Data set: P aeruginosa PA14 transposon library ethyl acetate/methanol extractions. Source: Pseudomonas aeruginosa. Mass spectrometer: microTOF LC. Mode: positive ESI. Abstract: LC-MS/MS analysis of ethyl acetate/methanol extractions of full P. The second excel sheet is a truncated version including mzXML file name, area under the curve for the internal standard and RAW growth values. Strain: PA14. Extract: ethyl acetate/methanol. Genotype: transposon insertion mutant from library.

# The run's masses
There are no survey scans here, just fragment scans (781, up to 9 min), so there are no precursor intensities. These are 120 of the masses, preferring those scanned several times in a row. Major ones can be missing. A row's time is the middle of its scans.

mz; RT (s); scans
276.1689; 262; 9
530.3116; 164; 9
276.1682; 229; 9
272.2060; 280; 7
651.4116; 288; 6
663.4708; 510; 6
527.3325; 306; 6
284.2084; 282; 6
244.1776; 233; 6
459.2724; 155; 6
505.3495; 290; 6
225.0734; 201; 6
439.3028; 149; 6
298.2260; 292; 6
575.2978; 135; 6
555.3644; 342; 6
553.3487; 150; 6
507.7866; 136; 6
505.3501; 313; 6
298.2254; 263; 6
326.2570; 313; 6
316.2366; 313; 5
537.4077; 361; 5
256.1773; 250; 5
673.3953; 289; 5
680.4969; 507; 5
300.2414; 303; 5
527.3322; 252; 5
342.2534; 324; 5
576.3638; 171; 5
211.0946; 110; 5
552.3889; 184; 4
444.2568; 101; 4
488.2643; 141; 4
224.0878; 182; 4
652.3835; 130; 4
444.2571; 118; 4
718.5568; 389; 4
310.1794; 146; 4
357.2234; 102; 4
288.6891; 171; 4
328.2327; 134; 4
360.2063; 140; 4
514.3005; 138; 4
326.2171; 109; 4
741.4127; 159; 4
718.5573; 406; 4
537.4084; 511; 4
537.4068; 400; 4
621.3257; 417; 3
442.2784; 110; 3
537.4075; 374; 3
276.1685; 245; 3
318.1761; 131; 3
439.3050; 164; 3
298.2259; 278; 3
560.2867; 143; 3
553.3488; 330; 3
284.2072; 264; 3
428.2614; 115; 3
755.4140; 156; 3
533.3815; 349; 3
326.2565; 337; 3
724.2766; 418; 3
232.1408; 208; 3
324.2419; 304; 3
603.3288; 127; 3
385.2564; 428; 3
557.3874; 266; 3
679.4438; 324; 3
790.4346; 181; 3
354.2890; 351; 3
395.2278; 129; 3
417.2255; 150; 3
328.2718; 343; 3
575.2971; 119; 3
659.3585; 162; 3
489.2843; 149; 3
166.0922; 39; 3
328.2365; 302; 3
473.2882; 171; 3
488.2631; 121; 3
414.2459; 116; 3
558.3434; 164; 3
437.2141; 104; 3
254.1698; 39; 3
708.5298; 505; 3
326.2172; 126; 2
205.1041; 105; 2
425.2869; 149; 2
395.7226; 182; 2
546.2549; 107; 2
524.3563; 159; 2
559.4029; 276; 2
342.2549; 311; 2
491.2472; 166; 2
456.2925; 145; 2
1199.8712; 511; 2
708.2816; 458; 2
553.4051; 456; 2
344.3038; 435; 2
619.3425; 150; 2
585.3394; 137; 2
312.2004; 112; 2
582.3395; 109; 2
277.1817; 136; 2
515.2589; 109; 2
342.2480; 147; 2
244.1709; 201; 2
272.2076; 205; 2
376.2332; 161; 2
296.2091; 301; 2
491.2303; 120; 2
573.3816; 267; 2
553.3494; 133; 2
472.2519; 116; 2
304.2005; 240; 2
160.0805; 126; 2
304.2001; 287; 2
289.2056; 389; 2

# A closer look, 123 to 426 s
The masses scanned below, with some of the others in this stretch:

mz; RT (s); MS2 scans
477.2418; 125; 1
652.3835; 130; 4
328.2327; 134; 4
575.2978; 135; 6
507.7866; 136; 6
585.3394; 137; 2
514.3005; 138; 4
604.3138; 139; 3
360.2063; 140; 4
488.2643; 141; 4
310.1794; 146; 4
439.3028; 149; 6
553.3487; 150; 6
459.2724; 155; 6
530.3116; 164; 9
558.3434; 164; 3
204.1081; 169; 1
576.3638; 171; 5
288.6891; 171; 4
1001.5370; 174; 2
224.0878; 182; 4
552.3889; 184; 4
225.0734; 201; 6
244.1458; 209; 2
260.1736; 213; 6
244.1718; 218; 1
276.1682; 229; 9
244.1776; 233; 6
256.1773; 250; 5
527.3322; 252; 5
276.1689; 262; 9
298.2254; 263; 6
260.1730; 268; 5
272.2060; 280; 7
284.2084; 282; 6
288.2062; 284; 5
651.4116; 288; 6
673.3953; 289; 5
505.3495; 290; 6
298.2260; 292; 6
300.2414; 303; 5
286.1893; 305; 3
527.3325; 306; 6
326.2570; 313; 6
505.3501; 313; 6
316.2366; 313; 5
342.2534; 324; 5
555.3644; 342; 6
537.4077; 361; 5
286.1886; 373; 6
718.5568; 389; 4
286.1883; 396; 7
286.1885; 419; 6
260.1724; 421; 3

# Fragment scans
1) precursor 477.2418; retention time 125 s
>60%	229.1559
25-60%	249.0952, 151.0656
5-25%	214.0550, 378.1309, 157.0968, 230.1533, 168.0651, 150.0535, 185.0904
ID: Ion C20H37N4O7S+, likely [M+H]+ of C20H36N4O7S; structure open. This scan alone may not settle the call. Estimated probability 0.84.
Peak assignments: 157.0968 = C7H13N2O2+; 168.0651 = C8H10NO3+; 185.0904 = C8H13N2O3+; 214.0550 = C9H12NO3S+; 230.1533 = C15H20NO+; 378.1309 = C14H24N3O7S+ loss of C6H13N
Structure candidates for C20H36N4O7S [M+H]+, most likely first: CCC(C)C(NC(=O)C1CCCN1C(=O)C(CCS(C)=O)NC(=O)C(N)C(C)O)C(=O)O (in silico) (7%); CC(C)CC(NC(=O)C1CCCN1C(=O)C(CCS(C)=O)NC(=O)C(N)C(C)O)C(=O)O (in silico) (3%); other (90%)

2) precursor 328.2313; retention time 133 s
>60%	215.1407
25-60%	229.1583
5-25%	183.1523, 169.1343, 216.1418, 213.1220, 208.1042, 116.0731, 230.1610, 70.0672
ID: Ion formula probably C14H34NO7+. The call may need more than this one scan. Some main peaks are unassigned, so the spectrum may be mixed.

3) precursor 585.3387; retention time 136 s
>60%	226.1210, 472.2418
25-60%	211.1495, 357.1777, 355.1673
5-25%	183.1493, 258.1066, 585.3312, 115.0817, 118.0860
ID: Ion formula probably C30H45N6O6+. Estimated probability 0.58.
Peak assignments: 118.0860 = C5H12NO2+; 183.1493 = C10H19N2O+; 258.1066 = C10H16N3O5+; 355.1673 = C20H23N2O4+; 472.2418 = C25H34N3O6+ loss of C5H11N3
Structure candidates for C30H44N6O6 [M+H]+, most likely first: CCC(C)C1NC(=O)C2CCCN2C(=O)CNC(=O)C(C)NC(=O)C(Cc2ccccc2)NC(=O)C(C(C)C)NC1=O (22%); other (78%)

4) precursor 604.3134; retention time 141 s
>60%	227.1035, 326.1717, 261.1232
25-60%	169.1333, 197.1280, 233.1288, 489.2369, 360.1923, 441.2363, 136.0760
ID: Ion formula probably C29H43N6O8+. What was isolated is the M+1 isotope of that ion. Estimated probability 0.60.

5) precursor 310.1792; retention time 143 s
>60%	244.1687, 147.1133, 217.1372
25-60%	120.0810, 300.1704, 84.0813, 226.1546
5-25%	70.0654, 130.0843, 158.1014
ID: Ion formula probably C15H24N3O4+. The call may need more than this one scan.

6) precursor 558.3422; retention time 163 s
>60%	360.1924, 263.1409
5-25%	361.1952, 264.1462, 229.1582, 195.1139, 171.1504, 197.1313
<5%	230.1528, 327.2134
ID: Ion formula probably C28H44N7O5+. This ion alone may not settle the call. Estimated probability 0.80.
Peak assignments: 171.1504 = C9H19N2O+; 195.1139 = C10H15N2O2+; 197.1313 = C15H17+; 229.1582 = C16H21O+; 230.1528 = C15H20NO+; 360.1924 = C19H26N3O4+ loss of C9H18N4O

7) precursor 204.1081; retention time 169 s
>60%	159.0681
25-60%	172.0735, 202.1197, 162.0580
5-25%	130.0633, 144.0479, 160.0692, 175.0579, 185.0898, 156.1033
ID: Likely calcium adduct ion: CaC11H18N+. Estimated probability 0.67.

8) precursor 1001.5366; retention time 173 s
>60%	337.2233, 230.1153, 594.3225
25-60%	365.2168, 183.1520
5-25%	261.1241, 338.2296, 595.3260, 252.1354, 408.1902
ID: Ion formula probably C47H73N10O14+. The call may need more than this one scan. Estimated probability 0.53.
Structure candidates for C47H72N10O14 [M+H]+, most likely first: CC(C)CC(NC(=O)C(NC(=O)C1CCCN1C(=O)C(CCC(=O)O)NC(=O)C(CCC(N)=O)NC(=O)C(N)Cc1ccc(O)cc1)C(C)C)C(=O)NCC(=O)N1CCCC1C(=O)NC(C(=O)O)C(C)C (19%); other (81%)

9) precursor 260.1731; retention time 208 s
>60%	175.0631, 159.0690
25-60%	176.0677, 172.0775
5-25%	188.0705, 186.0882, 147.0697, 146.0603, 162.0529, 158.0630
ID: Likely calcium adduct ion: CaC15H26N+. This scan alone may not settle the call. Estimated probability 0.80.

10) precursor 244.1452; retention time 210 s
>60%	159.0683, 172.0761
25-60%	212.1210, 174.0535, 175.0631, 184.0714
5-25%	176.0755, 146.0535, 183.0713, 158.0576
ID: Ion formula probably C14H18N3O+.

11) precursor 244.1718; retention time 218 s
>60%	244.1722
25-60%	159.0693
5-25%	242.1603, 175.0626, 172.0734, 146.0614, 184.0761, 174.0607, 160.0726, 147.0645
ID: Ion C16H22NO+, likely [M+H]+ of C16H21NO; structure open.

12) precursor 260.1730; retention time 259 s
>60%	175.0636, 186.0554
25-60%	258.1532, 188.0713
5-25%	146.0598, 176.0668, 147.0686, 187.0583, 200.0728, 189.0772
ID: Likely calcium adduct ion: CaC15H26N+. This scan alone may not settle the call. Estimated probability 0.66.

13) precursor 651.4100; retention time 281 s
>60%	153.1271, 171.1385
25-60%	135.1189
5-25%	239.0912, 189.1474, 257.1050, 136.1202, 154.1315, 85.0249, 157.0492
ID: Ion formula probably C36H59O10+. This scan alone may not settle the call. Estimated probability 0.74.
Peak assignments: 153.1271 = C10H17O+; 157.0492 = C7H9O4+; 171.1385 = C10H19O2+; 189.1474 = C10H21O3+; 239.0912 = C12H15O5+

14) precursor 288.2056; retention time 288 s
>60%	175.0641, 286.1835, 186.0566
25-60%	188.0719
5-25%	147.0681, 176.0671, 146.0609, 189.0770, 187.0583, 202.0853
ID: Likely calcium adduct ion: CaC17H30N+. Estimated probability 0.56.

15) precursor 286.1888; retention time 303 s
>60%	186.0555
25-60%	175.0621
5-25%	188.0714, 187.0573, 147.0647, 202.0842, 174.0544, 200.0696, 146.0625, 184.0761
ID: Likely calcium adduct ion: CaC15H29NNa+. Estimated probability 0.79.

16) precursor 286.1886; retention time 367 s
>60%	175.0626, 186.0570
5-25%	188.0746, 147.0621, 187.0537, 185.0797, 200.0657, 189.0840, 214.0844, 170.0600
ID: Likely calcium adduct ion: CaC17H28N+. This scan alone may not settle the call. Estimated probability 0.73.

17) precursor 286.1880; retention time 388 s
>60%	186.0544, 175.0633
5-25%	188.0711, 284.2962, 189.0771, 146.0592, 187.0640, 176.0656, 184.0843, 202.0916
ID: Likely calcium adduct ion: CaC17H28N+. This scan alone may not settle the call. Estimated probability 0.54.

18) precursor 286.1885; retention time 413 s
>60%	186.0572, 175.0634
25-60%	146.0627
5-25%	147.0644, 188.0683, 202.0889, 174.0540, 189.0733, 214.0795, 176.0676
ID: Likely calcium adduct ion: CaC15H29NNa+. Estimated probability 0.79.

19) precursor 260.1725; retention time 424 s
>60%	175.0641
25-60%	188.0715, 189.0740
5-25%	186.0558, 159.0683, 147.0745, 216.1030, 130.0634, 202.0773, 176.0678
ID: Likely calcium adduct ion: CaC15H26N+. This scan alone may not settle the call. Estimated probability 0.60.

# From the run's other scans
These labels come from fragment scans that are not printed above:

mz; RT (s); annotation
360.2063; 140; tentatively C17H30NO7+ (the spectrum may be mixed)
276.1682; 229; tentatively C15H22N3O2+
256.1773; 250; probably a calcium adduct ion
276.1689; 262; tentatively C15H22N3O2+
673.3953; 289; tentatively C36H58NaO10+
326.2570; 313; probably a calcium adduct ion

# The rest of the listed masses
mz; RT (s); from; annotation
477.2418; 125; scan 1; probably C20H36N4O7S [M+H]+
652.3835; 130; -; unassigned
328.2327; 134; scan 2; tentatively C14H34NO7+ (the spectrum may be mixed)
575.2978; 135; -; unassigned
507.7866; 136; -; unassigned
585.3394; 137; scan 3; tentatively C30H45N6O6+
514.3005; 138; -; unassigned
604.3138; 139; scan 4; perhaps an isotope peak of C29H43N6O8+
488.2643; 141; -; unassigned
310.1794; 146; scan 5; tentatively C15H24N3O4+
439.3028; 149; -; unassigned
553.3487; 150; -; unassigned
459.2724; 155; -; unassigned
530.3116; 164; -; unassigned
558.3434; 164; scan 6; tentatively C28H44N7O5+
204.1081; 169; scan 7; probably a calcium adduct ion
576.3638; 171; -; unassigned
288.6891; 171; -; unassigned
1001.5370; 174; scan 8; tentatively C47H73N10O14+
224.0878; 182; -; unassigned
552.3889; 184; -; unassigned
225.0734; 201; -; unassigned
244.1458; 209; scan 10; tentatively C14H18N3O+
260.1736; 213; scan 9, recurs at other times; probably a calcium adduct ion (perhaps background, or a peak's tail)
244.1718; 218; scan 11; probably C16H21NO [M+H]+
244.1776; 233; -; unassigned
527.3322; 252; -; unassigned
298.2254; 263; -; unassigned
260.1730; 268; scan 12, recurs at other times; probably a calcium adduct ion (perhaps background, or a peak's tail)
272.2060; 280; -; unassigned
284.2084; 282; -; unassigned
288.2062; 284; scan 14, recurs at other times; probably a calcium adduct ion (perhaps background, or a peak's tail)
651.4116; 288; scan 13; tentatively C36H59O10+
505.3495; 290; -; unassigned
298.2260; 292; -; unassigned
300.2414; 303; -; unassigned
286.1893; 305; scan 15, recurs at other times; probably a calcium adduct ion (perhaps background, or a peak's tail)
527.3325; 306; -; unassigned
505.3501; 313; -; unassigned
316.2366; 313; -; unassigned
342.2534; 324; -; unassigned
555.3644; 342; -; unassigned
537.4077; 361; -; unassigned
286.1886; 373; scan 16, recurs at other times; probably a calcium adduct ion (perhaps background, or a peak's tail)
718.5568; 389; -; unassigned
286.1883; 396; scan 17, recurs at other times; probably a calcium adduct ion (perhaps background, or a peak's tail)
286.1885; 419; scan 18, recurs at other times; probably a calcium adduct ion (perhaps background, or a peak's tail)
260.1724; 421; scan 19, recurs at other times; probably a calcium adduct ion (perhaps background, or a peak's tail)